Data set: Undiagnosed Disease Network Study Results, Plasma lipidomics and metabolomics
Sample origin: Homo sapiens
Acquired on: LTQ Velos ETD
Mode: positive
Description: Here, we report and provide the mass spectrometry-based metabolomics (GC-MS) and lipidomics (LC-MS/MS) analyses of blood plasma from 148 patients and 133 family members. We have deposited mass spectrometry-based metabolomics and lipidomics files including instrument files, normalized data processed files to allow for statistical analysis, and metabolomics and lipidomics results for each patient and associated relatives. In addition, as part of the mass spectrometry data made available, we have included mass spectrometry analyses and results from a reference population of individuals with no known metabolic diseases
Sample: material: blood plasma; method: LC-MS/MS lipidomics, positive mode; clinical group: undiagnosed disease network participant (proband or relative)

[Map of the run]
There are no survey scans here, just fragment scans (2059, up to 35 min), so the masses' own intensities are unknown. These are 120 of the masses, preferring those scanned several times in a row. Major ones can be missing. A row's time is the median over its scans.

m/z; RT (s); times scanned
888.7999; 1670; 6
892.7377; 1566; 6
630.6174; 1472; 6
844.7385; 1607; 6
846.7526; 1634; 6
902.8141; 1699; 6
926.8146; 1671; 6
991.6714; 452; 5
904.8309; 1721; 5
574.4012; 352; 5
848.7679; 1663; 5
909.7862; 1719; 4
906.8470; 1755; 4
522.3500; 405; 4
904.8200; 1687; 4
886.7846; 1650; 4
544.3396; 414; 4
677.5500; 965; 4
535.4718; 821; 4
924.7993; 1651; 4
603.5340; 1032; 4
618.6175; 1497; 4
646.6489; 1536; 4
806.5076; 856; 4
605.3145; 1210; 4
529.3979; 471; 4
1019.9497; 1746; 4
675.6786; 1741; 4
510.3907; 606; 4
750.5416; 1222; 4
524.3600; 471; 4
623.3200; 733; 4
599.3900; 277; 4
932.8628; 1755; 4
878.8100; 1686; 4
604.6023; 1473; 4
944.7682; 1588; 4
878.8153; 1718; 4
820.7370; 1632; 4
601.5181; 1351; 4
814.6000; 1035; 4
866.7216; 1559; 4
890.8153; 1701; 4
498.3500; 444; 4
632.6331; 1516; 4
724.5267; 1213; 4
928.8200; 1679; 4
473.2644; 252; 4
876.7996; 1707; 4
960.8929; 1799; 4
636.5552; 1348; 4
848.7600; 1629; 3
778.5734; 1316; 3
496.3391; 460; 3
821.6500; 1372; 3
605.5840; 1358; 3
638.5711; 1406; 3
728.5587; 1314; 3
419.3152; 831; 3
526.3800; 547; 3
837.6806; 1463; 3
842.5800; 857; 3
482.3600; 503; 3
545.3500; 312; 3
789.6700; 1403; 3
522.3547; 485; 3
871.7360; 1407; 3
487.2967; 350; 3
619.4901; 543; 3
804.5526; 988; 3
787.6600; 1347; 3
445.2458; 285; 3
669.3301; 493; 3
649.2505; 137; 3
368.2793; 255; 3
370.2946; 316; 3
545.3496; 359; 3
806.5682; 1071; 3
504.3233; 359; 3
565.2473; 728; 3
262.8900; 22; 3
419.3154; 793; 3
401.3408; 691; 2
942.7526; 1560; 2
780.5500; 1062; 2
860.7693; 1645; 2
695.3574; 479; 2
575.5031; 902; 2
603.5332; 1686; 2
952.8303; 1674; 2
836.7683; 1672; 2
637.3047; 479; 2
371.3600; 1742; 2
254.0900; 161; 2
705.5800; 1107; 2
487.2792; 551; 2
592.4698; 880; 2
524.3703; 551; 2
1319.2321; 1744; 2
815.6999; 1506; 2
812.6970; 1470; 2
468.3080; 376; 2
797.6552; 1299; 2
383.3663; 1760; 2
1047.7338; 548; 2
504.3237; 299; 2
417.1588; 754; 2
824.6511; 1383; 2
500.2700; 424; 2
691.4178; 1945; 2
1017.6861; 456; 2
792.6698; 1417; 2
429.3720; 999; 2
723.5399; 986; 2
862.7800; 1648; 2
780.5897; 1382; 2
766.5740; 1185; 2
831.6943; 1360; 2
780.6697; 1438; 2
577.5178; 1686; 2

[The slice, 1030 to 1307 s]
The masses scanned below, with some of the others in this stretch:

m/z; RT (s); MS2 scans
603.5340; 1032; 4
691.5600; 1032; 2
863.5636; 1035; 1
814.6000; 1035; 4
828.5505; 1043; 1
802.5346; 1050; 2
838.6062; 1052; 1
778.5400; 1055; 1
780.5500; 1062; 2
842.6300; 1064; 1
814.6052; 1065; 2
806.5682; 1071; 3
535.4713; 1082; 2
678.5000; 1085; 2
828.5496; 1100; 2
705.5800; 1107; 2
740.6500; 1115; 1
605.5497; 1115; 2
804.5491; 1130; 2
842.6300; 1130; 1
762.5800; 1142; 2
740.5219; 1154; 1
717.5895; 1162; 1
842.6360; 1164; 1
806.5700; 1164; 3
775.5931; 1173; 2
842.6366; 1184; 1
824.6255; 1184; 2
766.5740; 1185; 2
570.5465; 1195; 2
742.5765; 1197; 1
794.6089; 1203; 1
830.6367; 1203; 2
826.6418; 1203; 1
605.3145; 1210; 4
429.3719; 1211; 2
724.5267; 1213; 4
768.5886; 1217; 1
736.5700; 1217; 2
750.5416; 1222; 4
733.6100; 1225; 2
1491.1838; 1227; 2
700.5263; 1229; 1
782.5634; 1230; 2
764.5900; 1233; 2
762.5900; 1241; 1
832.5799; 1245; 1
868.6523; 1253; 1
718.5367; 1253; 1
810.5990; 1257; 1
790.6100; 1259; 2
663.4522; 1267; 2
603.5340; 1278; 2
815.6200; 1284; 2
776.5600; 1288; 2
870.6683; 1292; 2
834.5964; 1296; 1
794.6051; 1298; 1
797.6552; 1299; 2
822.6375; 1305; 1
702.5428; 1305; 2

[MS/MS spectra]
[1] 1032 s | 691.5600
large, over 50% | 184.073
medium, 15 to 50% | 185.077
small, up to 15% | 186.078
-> Likely inorganic or metal-containing ion. A better scan would help confirm this.

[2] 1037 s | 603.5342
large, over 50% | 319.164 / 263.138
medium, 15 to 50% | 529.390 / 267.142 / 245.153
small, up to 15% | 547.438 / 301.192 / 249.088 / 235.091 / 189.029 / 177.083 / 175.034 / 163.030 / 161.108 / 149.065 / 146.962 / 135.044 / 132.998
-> Best ion formula, uncertain: C39H71O4+. Some main peaks are unassigned, so the spectrum may be mixed.

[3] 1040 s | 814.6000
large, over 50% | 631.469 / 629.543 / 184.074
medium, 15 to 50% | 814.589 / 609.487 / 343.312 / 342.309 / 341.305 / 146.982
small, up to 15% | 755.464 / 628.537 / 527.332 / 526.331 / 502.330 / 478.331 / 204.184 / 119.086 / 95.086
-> Small ions: 119.086 C9H11+, 95.086 C7H11+.

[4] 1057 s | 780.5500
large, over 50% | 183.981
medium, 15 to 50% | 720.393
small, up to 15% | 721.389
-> Probably PC 36:5, C44H78NO8P, as [M+H]+. A better scan would help confirm this.

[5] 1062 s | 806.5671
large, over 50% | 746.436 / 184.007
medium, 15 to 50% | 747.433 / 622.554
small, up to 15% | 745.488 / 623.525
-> Best ion formula, uncertain: C46H81NO8P+. Some main peaks are unassigned, so the spectrum may be mixed.

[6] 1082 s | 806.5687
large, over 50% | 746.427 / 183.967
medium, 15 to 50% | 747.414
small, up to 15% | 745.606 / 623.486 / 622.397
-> Best ion formula, uncertain: C46H81NO8P+. Some main peaks are unassigned, so the spectrum may be mixed.

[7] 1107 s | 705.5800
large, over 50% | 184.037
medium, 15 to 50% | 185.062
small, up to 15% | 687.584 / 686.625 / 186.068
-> Best ion formula, uncertain: C40H82O7P+. A better scan would help confirm this.

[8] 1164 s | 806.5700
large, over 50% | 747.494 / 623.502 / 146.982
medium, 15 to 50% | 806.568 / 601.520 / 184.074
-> Probably PC 36:3, C44H82NO8P, as [M+Na]+.
Peak assignments: 146.982 = C2H5NaO4P+; 601.520 = C39H69O4+; 747.494 = C41H73NaO8P+ (C3H9N lost); 806.568 = precursor

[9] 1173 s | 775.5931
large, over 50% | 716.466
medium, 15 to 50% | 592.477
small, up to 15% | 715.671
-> Best ion formula, uncertain: C42H84N2O8P+. A better scan would help confirm this. Some main peaks are unassigned, so the spectrum may be mixed.

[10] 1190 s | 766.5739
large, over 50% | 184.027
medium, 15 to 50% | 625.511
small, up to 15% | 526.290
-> Best ion formula, uncertain: C44H81NO7P+. A better scan would help confirm this.

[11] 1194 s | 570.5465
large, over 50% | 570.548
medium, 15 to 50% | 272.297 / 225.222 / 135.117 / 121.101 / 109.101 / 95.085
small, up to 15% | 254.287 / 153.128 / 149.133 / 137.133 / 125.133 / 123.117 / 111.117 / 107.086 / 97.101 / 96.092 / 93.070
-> Best ion formula, uncertain: C35H72NO4+. A better scan would help confirm this.
Peak assignments: 93.070 = C7H9+; 95.085 = C7H11+; 97.101 = C7H13+; 107.086 = C8H11+; 109.101 = C8H13+; 111.117 = C8H15+; 121.101 = C9H13+; 123.117 = C9H15+; 125.133 = C9H17+; 135.117 = C10H15+; 137.133 = C10H17+; 149.133 = C11H17+; 153.128 = C10H17O+; 225.222 = C15H29O+; 570.548 = precursor

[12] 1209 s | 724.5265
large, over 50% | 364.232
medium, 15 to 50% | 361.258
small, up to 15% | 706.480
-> Best ion formula, uncertain: C41H75NO7P+. A better scan would help confirm this.

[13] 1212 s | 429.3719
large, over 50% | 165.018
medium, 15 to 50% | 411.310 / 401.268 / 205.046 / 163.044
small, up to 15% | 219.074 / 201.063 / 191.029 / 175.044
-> Ion formula C29H49O2+; adduct and structure open. A better scan would help confirm this. Some main peaks are unassigned, so the spectrum may be mixed.

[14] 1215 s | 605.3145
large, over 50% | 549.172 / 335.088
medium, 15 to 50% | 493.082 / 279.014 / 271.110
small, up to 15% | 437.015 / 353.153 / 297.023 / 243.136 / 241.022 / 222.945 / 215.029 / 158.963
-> Ion formula C33H51O6P2+; adduct and structure open. A better scan would help confirm this. Some main peaks are unassigned, so the spectrum may be mixed.

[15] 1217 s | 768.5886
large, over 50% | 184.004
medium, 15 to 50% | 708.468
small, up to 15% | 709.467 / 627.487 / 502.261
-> Probably PC O-36:4, C44H83NO7P, as [M]+. A better scan would help confirm this.

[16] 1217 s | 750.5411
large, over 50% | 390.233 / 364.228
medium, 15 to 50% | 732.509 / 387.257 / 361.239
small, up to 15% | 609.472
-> Probably PE 38:4, C43H78NO8P, as [M+H-H2O]+. A better scan would help confirm this.
Peak assignments: 361.239 = C22H33O4+; 364.228 = C24H30NO2+; 387.257 = C27H33NO+•; 732.509 = C43H73O7P+•

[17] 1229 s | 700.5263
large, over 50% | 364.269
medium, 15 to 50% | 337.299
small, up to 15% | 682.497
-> Best ion formula, uncertain: C39H75NO7P+.

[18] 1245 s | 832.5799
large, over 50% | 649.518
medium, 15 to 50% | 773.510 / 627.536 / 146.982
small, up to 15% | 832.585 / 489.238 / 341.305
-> Tentatively the lipid PC 38:4 (C46H84NO8P, [M+Na]+).
Peak assignments: 146.982 = C2H5NaO4P+; 341.305 = C21H41O3+; 489.238 = C25H39NaO6P+; 627.536 = C41H71O4+; 773.510 = C43H75NaO8P+ (C3H9N lost); 832.585 = precursor

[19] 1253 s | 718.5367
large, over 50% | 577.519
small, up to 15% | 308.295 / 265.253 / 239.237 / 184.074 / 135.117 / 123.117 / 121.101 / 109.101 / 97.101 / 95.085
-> Ion formula C39H77NO8P+; adduct and structure open. Likely class: Glycerophospholipids.
Peak assignments: 95.085 = C7H11+; 97.101 = C7H13+; 109.101 = C8H13+; 121.101 = C9H13+; 123.117 = C9H15+; 135.117 = C10H15+; 184.074 = C5H15NO4P+; 239.237 = C16H31O+; 265.253 = C18H33O+; 308.295 = C20H38NO+; 577.519 = C37H69O4+

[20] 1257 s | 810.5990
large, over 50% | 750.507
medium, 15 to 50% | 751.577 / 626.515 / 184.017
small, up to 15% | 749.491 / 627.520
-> Best ion formula, uncertain: C46H85NO8P+. A better scan would help confirm this. Some main peaks are unassigned, so the spectrum may be mixed.

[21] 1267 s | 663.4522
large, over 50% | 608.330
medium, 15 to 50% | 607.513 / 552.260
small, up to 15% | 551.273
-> Ion formula C42H64O4P+; adduct and structure open. A better scan would help confirm this. Some main peaks are unassigned, so the spectrum may be mixed.

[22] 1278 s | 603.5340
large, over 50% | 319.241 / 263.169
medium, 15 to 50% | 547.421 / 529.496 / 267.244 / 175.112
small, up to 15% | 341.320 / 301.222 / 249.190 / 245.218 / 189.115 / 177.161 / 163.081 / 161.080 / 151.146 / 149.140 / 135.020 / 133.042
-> Best ion formula, uncertain: C39H71O4+. Some main peaks are unassigned, so the spectrum may be mixed.

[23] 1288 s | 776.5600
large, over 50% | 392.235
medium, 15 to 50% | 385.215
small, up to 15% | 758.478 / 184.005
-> Best ion formula, uncertain: C45H79NO7P+. Likely class: Glycerophospholipids. A better scan would help confirm this.
Peak assignments: 385.215 = C20H34O5P+; 392.235 = C22H35NO3P+

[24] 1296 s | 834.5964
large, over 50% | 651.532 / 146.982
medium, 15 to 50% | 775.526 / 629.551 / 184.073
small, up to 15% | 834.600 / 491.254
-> Best ion formula, uncertain: C46H86NNaO8P+. Likely class: Glycerophospholipids.
Peak assignments: 146.982 = C2H5NaO4P+; 491.254 = C25H41NaO6P+; 629.551 = C41H73O4+; 775.526 = C43H77NaO8P+ (C3H9N lost); 834.600 = precursor

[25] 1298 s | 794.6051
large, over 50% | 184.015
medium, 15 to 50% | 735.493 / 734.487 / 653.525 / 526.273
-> Best ion formula, uncertain: C46H85NO7P+. A better scan would help confirm this.

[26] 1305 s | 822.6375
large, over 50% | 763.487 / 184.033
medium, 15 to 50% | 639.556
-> Best ion formula, uncertain: C48H89NO7P+. A better scan would help confirm this. Some main peaks are unassigned, so the spectrum may be mixed.

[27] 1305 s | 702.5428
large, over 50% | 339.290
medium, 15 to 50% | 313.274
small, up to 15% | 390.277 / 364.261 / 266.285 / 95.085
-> Ion formula C39H77NO7P+; adduct and structure open. Likely class: Glycerophospholipids.
Peak assignments: 95.085 = C7H11+; 266.285 = C18H36N+; 313.274 = C19H37O3+; 339.290 = C21H39O3+; 364.261 = C18H39NO4P+; 390.277 = C20H41NO4P+

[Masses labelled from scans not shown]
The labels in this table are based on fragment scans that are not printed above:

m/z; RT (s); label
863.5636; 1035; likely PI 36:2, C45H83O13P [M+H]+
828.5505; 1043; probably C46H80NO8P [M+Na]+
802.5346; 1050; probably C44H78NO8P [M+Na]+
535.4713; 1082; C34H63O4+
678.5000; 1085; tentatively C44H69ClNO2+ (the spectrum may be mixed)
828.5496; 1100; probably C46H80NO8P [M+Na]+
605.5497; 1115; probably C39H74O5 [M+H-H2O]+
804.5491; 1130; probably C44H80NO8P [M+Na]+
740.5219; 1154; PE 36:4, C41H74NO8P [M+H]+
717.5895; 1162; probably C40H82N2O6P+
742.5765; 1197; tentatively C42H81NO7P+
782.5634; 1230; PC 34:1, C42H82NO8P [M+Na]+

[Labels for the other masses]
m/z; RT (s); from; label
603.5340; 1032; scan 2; tentatively C39H71O4+ (the spectrum may be mixed)
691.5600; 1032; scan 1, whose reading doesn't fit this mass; not assigned
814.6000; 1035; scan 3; not assigned
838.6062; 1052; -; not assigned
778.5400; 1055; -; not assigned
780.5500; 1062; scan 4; likely PC 36:5, C44H78NO8P [M+H]+
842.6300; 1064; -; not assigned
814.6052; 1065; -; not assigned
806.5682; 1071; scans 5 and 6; tentatively C46H81NO8P+ (the spectrum may be mixed)
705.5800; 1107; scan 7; tentatively C40H82O7P+
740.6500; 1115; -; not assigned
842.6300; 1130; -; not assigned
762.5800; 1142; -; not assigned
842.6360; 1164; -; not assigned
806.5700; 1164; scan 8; likely PC 36:3, C44H82NO8P [M+Na]+
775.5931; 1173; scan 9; tentatively C42H84N2O8P+ (the spectrum may be mixed)
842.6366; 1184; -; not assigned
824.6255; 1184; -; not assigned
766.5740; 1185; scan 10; tentatively C44H81NO7P+
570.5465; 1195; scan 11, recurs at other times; tentatively C35H72NO4+ (perhaps background, or a peak's tail)
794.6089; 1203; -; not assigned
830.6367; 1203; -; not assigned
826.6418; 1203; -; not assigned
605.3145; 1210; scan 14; probably C33H51O6P2+ (the spectrum may be mixed)
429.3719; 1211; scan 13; probably C29H49O2+ (the spectrum may be mixed)
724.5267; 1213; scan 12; tentatively C41H75NO7P+
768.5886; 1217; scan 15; likely PC O-36:4, C44H83NO7P [M]+
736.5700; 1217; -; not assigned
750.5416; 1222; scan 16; likely PE 38:4, C43H78NO8P [M+H-H2O]+
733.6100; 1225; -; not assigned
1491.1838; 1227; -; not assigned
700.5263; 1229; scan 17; tentatively C39H75NO7P+
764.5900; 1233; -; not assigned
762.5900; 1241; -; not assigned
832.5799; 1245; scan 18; tentatively PC 38:4, C46H84NO8P [M+Na]+
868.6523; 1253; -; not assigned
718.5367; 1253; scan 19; C39H77NO8P+
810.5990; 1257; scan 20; tentatively C46H85NO8P+ (the spectrum may be mixed)
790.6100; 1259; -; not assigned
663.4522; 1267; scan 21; probably C42H64O4P+ (the spectrum may be mixed)
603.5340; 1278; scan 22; tentatively C39H71O4+ (the spectrum may be mixed)
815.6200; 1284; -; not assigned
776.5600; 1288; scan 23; tentatively C45H79NO7P+
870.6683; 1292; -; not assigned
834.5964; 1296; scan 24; tentatively C46H86NNaO8P+
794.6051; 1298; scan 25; tentatively C46H85NO7P+
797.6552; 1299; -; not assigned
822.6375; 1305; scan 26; tentatively C48H89NO7P+ (the spectrum may be mixed)
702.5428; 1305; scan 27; C39H77NO7P+